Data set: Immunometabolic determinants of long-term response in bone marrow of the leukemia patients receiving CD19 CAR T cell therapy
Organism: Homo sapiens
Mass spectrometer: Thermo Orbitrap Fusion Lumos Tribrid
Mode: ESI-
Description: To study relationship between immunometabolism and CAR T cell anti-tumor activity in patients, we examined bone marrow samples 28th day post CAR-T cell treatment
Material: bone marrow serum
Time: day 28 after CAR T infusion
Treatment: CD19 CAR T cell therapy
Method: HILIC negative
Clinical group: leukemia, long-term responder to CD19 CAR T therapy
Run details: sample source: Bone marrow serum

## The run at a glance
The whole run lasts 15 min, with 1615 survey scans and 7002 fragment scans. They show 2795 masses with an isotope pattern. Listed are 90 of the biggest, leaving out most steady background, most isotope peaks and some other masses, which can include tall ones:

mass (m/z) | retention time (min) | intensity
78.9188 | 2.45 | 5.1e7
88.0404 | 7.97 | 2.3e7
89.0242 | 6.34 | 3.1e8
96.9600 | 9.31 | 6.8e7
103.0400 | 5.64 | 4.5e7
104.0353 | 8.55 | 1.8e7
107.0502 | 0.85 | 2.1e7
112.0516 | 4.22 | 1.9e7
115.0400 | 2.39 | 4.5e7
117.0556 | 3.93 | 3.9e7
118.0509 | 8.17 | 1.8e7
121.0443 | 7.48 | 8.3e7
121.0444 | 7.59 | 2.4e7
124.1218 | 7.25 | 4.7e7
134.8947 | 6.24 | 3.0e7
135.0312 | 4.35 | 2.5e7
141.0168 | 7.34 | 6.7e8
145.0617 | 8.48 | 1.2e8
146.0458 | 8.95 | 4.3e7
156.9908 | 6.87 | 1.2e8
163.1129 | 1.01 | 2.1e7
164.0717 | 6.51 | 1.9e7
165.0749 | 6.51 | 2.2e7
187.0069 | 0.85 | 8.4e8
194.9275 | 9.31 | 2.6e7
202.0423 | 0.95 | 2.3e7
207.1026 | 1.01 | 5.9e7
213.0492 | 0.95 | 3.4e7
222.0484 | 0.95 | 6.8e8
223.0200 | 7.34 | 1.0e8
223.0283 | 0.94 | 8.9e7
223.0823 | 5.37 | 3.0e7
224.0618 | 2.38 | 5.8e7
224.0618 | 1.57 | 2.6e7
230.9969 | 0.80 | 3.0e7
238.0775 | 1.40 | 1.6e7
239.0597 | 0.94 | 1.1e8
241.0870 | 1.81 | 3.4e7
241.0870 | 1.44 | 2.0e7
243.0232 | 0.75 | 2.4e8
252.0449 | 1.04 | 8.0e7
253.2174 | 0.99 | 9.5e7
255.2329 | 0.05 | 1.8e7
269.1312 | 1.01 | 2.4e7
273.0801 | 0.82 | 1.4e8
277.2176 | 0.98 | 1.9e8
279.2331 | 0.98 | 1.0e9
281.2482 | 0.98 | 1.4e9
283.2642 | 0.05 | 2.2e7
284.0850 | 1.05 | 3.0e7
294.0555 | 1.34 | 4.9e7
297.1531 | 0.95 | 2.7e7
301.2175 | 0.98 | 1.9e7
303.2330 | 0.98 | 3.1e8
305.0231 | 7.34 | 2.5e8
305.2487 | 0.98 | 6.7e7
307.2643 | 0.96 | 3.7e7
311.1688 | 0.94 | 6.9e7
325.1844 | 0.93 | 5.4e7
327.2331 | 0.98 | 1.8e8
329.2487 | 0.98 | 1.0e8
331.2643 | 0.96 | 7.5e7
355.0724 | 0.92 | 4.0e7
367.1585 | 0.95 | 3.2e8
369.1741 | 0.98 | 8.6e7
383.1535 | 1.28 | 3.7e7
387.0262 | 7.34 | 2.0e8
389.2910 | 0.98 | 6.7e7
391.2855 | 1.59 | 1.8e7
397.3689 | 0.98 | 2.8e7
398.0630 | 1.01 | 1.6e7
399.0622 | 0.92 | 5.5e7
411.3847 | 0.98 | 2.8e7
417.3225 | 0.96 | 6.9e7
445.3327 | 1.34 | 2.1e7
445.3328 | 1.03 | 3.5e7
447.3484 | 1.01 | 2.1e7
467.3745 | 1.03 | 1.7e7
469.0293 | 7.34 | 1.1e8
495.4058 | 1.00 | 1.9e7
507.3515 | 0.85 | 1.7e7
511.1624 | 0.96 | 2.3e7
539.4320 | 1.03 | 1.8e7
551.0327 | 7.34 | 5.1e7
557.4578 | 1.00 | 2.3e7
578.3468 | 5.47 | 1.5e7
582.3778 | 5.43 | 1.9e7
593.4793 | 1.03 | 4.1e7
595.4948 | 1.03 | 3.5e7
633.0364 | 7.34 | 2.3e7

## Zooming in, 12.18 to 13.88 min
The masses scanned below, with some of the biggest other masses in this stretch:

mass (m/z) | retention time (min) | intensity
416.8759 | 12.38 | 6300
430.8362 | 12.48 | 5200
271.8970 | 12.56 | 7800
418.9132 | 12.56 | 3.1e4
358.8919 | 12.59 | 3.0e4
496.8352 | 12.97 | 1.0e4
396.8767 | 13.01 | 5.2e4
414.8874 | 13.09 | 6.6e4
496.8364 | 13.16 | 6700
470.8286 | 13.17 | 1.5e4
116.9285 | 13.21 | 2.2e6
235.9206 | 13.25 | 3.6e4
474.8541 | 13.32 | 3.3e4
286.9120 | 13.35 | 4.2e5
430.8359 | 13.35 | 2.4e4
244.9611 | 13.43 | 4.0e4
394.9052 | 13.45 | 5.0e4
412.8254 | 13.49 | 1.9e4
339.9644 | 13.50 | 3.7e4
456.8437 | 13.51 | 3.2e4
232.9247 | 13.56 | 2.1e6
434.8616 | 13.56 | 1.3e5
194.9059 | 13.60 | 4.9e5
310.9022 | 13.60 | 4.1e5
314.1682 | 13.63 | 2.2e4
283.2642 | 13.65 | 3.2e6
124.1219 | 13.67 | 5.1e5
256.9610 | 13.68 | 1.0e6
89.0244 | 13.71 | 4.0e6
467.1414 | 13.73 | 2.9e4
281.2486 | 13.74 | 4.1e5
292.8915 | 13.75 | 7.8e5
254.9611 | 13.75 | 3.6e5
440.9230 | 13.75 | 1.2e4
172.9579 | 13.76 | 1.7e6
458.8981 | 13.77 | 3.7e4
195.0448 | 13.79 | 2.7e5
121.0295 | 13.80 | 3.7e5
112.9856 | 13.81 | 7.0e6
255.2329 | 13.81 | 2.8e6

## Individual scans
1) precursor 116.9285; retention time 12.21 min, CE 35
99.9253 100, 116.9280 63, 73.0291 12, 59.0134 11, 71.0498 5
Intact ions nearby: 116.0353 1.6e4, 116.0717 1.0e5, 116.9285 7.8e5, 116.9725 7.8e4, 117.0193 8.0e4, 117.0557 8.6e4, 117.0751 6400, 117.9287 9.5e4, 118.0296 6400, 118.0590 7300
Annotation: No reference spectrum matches. No formula scored well.

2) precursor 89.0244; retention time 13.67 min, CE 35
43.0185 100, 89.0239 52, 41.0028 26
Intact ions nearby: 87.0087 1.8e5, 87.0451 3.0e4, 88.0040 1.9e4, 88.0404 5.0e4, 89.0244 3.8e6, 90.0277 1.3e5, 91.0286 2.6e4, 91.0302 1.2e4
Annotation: Composition C3H5O3-; not identified further.
Peaks: 41.0028 C2HO- | 43.0185 C2H3O- | 89.0239 precursor

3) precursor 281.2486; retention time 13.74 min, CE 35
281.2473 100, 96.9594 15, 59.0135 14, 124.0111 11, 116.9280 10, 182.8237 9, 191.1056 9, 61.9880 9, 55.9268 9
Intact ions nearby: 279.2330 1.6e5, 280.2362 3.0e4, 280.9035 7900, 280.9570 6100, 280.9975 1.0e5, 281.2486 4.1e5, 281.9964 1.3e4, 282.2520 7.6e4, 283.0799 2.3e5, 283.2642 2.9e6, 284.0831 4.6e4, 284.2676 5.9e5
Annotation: Composition C18H33O2-; not identified further. This scan alone may not settle the call.

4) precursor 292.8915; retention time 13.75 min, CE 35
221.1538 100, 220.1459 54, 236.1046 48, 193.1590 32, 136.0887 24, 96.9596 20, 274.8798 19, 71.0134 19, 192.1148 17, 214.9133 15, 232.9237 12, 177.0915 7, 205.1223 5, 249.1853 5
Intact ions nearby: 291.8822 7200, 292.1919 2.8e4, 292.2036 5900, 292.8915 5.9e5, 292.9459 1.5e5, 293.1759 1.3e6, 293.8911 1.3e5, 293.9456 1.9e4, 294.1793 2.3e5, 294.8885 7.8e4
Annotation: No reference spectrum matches. No formula scored well. By mass alone: 71.0134 C3H3O2-. The spectrum may be mixed.

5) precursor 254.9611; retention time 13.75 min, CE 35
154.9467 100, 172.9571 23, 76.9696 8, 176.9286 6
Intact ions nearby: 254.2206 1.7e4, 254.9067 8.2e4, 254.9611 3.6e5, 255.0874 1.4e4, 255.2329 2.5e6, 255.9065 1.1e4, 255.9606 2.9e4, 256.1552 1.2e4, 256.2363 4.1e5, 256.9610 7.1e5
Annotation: Reads as inorganic or metal-containing ion. The spectrum may be mixed.

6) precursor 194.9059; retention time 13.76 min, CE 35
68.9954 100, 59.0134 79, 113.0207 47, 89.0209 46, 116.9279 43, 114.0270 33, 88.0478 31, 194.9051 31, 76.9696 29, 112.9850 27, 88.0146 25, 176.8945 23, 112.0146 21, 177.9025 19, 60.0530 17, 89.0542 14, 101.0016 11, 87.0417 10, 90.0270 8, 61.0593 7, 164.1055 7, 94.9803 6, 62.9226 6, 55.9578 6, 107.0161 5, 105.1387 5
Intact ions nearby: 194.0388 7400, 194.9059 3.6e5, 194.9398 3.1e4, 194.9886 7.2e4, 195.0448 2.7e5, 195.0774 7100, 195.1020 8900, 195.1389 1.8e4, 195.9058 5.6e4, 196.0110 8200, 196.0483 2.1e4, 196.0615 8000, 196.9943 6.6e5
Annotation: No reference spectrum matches. No formula scored well. The spectrum may be mixed.

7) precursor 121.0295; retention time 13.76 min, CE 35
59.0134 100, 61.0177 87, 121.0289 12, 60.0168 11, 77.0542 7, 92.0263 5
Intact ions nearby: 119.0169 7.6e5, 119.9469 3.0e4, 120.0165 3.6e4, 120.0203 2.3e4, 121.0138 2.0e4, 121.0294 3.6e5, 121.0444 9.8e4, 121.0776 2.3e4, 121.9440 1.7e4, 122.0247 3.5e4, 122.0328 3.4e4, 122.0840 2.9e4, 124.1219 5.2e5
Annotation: C7H5O2-; most likely C7H6O2 as [M-H]-. No structure assigned.

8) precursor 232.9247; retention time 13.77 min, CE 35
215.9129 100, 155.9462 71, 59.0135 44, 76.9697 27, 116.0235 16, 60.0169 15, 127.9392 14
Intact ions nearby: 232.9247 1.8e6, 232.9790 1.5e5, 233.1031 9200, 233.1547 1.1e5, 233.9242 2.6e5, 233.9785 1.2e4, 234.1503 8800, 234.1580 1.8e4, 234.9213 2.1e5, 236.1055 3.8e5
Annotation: Reads as inorganic or metal-containing ion.

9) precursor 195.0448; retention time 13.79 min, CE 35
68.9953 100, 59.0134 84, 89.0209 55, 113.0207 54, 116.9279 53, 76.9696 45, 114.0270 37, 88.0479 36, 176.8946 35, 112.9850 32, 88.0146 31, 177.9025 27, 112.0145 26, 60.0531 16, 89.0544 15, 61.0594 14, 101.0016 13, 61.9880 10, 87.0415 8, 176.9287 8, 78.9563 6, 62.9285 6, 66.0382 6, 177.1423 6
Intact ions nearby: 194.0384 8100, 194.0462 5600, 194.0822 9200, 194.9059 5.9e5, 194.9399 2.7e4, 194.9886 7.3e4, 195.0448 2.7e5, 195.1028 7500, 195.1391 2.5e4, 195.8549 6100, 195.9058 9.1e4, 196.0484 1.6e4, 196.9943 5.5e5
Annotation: Best ion formula, uncertain: C5H11N2O4S-. This spectrum alone may not be enough to confirm it. Some main peaks are unassigned, so the spectrum may be mixed. The spectrum may be mixed.

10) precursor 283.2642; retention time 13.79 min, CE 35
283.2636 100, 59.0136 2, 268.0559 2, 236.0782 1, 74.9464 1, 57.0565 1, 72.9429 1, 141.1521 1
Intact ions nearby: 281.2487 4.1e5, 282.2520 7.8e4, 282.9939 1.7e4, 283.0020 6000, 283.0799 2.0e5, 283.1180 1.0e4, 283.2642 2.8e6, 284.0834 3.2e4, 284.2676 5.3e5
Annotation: Composition C18H35O2-; not identified further.

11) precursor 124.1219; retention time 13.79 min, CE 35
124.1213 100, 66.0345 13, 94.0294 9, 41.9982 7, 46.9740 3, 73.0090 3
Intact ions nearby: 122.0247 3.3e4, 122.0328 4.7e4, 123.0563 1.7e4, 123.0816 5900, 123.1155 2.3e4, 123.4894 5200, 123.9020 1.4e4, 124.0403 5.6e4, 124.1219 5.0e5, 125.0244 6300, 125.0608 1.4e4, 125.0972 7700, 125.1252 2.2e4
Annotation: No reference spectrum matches. No formula scored well.

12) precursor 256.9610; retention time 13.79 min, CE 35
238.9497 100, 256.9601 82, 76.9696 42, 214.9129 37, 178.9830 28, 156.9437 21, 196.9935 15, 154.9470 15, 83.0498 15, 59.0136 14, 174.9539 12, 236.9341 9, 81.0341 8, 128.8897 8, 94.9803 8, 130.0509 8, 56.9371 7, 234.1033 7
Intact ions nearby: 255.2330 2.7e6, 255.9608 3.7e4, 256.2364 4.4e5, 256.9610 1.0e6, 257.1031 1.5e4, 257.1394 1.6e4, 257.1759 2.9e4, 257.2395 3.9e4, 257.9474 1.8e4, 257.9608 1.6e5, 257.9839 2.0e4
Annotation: Reads as inorganic or metal-containing ion.

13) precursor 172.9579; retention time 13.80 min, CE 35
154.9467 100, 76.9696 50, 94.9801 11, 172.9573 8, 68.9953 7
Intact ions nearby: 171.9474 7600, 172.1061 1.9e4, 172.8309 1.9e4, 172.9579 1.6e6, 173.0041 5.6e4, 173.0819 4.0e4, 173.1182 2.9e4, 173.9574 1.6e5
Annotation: Reads as inorganic or metal-containing ion.

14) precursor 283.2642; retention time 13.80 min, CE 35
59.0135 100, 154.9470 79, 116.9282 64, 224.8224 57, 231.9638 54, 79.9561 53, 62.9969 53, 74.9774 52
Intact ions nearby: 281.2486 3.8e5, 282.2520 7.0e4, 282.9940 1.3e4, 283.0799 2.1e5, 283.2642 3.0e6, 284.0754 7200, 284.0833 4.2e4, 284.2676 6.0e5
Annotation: Composition C18H35O2-; not identified further. Some main peaks are unassigned, so the spectrum may be mixed.

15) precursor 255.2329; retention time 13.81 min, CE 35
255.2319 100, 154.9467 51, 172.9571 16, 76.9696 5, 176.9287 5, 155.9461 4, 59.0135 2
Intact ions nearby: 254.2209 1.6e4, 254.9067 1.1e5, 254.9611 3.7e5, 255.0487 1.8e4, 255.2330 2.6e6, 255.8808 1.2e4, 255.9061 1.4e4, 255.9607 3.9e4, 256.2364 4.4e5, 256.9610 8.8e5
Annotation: Composition C16H31O2-; not identified further.

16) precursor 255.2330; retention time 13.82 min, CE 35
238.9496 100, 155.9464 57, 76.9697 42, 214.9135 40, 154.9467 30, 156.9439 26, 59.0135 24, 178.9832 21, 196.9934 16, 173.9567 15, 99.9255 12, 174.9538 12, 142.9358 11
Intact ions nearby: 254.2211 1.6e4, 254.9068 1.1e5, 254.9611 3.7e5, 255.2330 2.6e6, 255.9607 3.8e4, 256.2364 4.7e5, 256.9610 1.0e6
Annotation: Composition C16H31O2-; not identified further. This scan alone may not settle the call. Some main peaks are unassigned, so the spectrum may be mixed.

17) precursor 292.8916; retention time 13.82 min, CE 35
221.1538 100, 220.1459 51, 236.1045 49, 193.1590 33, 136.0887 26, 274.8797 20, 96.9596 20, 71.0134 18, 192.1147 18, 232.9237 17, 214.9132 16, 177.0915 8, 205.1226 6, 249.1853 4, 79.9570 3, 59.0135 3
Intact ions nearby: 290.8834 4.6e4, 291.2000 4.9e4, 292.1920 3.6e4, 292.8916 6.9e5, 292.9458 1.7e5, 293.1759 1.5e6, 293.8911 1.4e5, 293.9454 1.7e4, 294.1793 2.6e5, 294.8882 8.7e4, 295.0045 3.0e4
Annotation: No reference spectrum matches. No formula scored well. By mass alone: 71.0134 C3H3O2-. The spectrum may be mixed.

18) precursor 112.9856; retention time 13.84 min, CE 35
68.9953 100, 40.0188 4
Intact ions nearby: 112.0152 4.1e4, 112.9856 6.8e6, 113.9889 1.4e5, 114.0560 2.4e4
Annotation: [M-H]- of C2HF3O2; a weak lead is Trifluoroacetic acid, O=C(O)C(F)(F)F or something close to it.
Structure candidates for C2HF3O2 [M-H]-, most likely first: Trifluoroacetic acid, O=C(O)C(F)(F)F, p=49% | something else, p=51%
Peaks: 68.9953 CF3-

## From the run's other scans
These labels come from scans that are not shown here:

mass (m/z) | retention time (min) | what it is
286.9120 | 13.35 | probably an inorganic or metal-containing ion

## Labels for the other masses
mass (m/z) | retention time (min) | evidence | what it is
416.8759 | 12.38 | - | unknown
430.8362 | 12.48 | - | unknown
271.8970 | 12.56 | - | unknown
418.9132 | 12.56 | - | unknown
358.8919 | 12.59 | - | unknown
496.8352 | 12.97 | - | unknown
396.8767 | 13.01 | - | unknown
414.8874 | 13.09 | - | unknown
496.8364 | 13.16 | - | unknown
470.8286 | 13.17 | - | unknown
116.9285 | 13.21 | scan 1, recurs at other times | unknown (perhaps background, or a peak's tail)
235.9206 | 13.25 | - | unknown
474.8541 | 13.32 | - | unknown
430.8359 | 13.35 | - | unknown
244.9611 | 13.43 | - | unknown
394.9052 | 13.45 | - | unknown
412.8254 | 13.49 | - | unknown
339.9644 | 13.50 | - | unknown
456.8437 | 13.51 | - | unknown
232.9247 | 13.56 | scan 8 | probably an inorganic or metal-containing ion
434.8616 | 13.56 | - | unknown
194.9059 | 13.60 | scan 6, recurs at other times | unknown (perhaps background, or a peak's tail)
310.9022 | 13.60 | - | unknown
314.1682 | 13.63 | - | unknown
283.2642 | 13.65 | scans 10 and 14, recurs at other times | probably C18H35O2- (perhaps background, or a peak's tail)
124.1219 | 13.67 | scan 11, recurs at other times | unknown (perhaps background, or a peak's tail)
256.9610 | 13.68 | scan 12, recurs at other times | probably an inorganic or metal-containing ion (perhaps background, or a peak's tail)
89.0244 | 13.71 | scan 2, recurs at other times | C3H5O3- (perhaps background, or a peak's tail)
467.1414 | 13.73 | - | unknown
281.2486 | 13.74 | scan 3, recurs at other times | probably C18H33O2- (perhaps background, or a peak's tail)
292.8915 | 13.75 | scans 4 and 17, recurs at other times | unknown (perhaps background, or a peak's tail)
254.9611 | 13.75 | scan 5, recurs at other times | probably an inorganic or metal-containing ion (perhaps background, or a peak's tail)
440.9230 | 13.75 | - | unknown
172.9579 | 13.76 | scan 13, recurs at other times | probably an inorganic or metal-containing ion (perhaps background, or a peak's tail)
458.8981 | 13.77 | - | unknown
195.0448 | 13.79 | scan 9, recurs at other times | tentatively C5H11N2O4S- (the spectrum may be mixed) (perhaps background, or a peak's tail)
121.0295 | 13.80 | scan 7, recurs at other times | probably C7H6O2 [M-H]- (perhaps background, or a peak's tail)
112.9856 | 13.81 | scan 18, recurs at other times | tentatively Trifluoroacetic acid or an isomer, C2HF3O2 [M-H]-, usually a lab contaminant (perhaps background, or a peak's tail)
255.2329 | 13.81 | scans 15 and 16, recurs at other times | probably C16H31O2- (perhaps background, or a peak's tail)